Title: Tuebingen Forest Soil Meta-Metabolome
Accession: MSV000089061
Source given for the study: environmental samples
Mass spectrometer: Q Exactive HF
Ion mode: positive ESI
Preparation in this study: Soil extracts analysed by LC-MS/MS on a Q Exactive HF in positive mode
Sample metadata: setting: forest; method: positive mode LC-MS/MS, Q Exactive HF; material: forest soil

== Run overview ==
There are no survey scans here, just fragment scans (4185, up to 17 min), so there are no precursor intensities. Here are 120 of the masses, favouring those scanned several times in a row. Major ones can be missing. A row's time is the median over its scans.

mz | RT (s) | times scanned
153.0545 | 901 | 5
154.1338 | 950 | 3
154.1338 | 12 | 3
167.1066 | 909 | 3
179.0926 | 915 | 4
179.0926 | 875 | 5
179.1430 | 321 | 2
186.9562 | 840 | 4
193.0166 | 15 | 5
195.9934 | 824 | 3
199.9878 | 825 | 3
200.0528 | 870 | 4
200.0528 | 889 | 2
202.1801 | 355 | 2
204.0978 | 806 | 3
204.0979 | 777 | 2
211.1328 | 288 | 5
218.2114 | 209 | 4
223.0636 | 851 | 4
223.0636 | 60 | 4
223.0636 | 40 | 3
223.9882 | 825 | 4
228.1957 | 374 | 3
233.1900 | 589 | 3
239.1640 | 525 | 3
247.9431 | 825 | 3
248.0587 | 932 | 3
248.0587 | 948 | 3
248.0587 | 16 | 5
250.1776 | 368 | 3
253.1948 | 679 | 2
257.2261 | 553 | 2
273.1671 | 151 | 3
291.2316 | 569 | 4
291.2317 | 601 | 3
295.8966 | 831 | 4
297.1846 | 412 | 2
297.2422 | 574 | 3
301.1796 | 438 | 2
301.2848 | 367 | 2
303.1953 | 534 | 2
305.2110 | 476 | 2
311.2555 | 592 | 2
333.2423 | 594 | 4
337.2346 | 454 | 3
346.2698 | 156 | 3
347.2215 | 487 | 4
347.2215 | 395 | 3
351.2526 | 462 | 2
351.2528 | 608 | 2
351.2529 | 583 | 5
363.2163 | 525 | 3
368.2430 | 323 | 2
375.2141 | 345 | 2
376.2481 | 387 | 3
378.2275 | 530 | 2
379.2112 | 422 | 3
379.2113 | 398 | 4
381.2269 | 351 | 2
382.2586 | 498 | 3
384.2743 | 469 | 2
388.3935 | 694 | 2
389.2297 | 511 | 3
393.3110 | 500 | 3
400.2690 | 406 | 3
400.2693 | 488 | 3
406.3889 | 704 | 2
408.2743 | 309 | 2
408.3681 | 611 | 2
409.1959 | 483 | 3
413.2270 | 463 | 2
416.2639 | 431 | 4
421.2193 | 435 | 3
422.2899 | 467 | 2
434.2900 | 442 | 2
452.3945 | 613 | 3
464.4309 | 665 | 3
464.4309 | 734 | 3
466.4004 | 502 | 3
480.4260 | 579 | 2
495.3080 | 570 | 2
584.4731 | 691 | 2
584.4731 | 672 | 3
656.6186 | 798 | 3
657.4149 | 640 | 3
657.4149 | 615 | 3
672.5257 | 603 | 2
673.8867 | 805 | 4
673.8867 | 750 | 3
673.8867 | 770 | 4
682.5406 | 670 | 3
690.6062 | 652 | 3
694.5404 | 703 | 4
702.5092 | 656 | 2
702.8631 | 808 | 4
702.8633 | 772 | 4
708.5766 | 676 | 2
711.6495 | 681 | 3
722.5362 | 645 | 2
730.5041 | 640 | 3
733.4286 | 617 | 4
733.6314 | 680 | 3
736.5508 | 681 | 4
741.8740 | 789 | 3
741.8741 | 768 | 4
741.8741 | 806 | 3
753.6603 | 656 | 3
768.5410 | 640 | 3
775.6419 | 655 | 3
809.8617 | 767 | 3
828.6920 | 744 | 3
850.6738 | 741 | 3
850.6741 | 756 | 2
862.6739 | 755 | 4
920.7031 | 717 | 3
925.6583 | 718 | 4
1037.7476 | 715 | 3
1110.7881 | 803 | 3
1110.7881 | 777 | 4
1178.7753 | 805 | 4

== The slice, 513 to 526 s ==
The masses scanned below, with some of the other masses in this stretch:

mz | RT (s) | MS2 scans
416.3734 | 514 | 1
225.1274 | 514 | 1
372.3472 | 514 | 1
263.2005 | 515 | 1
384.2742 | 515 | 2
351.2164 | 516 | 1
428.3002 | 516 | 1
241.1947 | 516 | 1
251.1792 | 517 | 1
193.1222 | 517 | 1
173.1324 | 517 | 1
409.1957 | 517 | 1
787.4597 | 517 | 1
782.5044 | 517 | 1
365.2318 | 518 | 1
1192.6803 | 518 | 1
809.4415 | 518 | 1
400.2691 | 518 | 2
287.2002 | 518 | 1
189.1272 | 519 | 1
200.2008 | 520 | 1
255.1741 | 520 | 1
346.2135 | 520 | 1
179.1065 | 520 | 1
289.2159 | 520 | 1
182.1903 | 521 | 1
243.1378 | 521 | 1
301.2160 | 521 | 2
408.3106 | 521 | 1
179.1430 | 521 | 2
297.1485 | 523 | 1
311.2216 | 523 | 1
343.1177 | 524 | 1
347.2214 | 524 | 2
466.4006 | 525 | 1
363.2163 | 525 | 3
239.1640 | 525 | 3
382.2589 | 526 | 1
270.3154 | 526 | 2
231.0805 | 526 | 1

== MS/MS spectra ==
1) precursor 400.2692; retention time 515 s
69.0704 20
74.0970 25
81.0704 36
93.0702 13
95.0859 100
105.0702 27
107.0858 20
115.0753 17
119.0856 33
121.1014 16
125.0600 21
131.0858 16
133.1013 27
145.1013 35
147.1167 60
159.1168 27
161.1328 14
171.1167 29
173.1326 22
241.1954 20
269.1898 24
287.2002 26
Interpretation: Ion formula C21H38NO6+; adduct and structure open.

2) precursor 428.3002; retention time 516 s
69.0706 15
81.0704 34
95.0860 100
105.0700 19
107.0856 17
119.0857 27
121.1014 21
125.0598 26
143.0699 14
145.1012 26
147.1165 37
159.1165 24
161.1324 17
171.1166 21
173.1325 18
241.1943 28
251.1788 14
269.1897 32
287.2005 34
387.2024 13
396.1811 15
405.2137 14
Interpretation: Peaks explained: 147.1165 C11H15+, 95.0860 C7H11+. Ion C23H42NO6+, likely [M+NH4]+ of C23H38O6; structure open.

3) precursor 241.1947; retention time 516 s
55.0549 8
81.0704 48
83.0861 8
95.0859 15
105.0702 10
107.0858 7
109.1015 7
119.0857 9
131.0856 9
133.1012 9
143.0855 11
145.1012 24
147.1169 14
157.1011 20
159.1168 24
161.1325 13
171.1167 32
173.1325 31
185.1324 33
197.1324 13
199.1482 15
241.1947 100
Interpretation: Assigned ions: 185.1324 C14H17+, 173.1325 C13H17+, 171.1167 C13H15+, 81.0704 C6H9+. Ion formula C18H25+; adduct and structure open.

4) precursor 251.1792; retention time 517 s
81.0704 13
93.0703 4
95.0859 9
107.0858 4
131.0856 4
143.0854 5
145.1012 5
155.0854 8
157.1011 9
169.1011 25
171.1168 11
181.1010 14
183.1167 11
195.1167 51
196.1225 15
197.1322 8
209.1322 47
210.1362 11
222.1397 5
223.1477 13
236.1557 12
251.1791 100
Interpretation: Ion formula C19H23+; adduct and structure open.

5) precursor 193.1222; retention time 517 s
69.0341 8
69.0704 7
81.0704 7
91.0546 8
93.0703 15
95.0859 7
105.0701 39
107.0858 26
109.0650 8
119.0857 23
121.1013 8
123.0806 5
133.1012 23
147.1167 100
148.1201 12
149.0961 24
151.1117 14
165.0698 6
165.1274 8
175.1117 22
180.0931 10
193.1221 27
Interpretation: Ion formula C12H17O2+; adduct and structure open.

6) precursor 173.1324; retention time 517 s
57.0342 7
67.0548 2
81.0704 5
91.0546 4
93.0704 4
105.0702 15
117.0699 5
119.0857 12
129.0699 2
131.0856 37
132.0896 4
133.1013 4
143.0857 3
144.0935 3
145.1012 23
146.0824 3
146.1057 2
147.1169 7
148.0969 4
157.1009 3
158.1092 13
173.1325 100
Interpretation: Ion formula C13H17+; adduct and structure open.
Candidates, with the chance of each:
1,1,6-Trimethyl-1,2-dihydronaphthalene, Cc1ccc2c(c1)C=CCC2(C)C as [M+H]+, p=19%
4,6,7-trimethyl-1,2,3,4-tetrahydronaphthalen-1-ol, Cc1cc2c(cc1C)C(O)CCC2C as [M+H-H2O]+, p=9%
2,2,4,7-tetramethyl-1,3-dihydroinden-1-ol, Cc1ccc(C)c2c1CC(C)(C)C2O as [M+H-H2O]+, p=5%
none of these, p=67%

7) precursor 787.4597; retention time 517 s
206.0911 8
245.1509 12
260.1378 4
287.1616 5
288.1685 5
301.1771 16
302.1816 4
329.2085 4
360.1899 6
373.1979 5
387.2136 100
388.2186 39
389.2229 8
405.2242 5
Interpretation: Assigned product ions: 405.2242 C21H34NaO6+, 387.2136 C21H32NaO5+, 373.1979 C20H30NaO5+, 301.1771 C17H26NaO3+, 287.1616 C16H24NaO3+, 245.1509 C14H22NaO2+. Tentative composition C42H68NaO12+.

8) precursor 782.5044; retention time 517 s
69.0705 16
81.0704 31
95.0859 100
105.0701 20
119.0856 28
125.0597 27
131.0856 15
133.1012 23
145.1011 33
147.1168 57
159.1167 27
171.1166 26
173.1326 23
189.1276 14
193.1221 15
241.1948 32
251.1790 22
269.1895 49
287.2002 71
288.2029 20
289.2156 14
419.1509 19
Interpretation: Tentative composition C42H72NO12+. This ion alone may not settle the call.

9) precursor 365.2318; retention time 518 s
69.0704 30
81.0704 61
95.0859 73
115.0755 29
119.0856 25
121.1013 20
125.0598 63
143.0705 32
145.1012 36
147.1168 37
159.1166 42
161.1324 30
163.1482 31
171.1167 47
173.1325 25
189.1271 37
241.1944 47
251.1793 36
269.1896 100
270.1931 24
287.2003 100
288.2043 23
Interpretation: Ion formula C21H33O5+; adduct and structure open.

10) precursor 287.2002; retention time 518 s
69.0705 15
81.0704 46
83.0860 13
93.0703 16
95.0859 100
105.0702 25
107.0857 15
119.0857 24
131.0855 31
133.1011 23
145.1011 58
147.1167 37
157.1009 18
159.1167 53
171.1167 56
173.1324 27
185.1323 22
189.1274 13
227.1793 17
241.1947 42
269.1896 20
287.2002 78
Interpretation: Ion formula C19H27O2+; adduct and structure open.

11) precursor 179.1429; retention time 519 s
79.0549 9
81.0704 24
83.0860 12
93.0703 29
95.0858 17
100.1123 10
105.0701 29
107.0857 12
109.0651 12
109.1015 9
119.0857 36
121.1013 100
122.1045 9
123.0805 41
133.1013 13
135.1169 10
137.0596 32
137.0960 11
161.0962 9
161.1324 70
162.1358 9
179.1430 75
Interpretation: Ion formula C12H19O+; adduct and structure open.

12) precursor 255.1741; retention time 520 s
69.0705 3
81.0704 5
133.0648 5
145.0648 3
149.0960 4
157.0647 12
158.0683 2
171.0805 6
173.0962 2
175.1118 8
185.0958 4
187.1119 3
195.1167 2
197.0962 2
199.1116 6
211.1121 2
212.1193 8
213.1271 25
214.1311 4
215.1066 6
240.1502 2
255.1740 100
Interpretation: Ion formula C18H23O+; adduct and structure open.

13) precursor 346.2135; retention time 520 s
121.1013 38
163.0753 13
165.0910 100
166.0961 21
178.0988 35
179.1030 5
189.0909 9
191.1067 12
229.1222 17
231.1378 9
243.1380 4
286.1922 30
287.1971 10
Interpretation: Losses from the precursor: C2H4O2 to 286.1922.

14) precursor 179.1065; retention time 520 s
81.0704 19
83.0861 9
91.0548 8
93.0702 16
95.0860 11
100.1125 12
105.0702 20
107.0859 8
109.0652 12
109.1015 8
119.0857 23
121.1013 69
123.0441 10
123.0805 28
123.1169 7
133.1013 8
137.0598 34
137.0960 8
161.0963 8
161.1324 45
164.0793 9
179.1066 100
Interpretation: Ion formula C11H15O2+; adduct and structure open.

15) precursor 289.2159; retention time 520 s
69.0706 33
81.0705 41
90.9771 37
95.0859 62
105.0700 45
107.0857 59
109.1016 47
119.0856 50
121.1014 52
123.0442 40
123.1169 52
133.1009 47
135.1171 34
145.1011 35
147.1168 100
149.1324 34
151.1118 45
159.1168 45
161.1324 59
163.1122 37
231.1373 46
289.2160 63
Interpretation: Ion formula C19H29O2+; adduct and structure open.

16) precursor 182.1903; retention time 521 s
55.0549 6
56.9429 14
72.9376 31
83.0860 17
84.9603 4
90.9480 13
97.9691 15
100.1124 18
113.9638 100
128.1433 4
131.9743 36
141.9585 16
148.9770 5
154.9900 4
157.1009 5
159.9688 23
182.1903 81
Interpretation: Peaks explained: 128.1433 C8H18N+, 100.1124 C6H14N+, 83.0860 C6H11+, 55.0549 C4H7+. Tentative composition C12H24N+. Much of the strong signal is not assigned to this ion.

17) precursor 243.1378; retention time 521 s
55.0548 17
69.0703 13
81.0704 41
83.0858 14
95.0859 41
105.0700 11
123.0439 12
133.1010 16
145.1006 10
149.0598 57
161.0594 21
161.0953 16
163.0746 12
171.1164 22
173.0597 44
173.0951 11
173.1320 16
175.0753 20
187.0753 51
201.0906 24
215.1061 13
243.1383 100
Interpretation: Ion formula C16H19O2+; adduct and structure open.

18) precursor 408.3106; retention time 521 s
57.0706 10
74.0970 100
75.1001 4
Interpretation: Peaks explained: 74.0970 C4H12N+, 57.0706 C4H9+. Ion formula C24H42NO4+; adduct and structure open.

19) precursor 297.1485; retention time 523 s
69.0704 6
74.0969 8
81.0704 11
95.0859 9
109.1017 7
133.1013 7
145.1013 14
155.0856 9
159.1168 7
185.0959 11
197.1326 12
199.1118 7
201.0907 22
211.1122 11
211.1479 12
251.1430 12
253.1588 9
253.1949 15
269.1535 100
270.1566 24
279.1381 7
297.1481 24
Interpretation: Ion formula C19H21O3+; adduct and structure open.

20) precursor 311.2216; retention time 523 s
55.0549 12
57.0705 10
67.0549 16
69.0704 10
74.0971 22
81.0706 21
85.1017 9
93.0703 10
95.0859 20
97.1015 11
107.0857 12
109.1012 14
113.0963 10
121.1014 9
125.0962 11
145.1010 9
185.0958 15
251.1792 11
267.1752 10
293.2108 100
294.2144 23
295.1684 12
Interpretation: Assigned product ions: 293.2108 C18H29O3+, 81.0706 C6H9+. Ion formula C18H31O4+; adduct and structure open.

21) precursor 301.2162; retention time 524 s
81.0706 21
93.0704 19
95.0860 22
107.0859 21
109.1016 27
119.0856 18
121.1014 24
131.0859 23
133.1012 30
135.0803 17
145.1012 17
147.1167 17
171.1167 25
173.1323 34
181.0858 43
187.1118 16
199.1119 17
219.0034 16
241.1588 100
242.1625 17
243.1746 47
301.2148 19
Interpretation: Ion formula C20H29O2+; adduct and structure open.
Candidates for C20H28O2 [M+H]+, with the chance of each:
CC(C)(O)c1ccc2c(c1)CCC1C(C)(C=O)CCCC21C, p=7%
C=C(C)C1CCC2(C)C1CCC1(C)C(=O)C=C(C)C(=O)CC12, p=4%
none of these, p=89%

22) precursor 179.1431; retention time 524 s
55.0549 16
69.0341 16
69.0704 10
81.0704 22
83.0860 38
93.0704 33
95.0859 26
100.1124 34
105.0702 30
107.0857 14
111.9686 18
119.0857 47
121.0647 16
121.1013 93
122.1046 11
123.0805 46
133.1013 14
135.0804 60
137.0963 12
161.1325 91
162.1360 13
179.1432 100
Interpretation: Assigned product ions: 161.1325 C12H17+, 135.0804 C9H11O+. Ion formula C12H19O+; adduct and structure open.

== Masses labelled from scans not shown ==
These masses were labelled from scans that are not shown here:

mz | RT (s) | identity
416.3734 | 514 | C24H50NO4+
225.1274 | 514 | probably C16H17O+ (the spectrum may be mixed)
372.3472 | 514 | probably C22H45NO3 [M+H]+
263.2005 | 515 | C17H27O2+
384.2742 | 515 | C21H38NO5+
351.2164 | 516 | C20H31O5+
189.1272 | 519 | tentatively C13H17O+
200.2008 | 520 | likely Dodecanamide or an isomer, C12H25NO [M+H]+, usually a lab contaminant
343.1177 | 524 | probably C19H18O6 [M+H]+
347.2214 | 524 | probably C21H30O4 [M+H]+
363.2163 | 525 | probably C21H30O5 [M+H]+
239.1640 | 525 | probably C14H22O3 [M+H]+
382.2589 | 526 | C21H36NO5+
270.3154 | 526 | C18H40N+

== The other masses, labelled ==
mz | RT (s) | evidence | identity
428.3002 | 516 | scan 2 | probably C23H38O6 [M+NH4]+
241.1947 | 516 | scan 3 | C18H25+
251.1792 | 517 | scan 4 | C19H23+
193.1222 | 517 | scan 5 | C12H17O2+
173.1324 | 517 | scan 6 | C13H17+
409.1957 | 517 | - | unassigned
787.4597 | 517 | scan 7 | tentatively C42H68NaO12+
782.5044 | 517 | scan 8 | tentatively C42H72NO12+
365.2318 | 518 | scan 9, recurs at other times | C21H33O5+ (perhaps background, or a peak's tail)
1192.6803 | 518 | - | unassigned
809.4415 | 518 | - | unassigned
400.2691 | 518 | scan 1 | C21H38NO6+
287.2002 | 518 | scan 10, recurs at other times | C19H27O2+ (perhaps background, or a peak's tail)
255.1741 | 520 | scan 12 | C18H23O+
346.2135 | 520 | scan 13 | unassigned
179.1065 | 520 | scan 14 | C11H15O2+
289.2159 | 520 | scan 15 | C19H29O2+
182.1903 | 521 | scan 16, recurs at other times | tentatively C12H24N+ (the spectrum may be mixed) (perhaps background, or a peak's tail)
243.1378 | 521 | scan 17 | C16H19O2+
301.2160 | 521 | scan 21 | C20H29O2+
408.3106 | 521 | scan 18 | C24H42NO4+
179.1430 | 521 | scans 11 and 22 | C12H19O+
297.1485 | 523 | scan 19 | C19H21O3+
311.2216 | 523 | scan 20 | C18H31O4+
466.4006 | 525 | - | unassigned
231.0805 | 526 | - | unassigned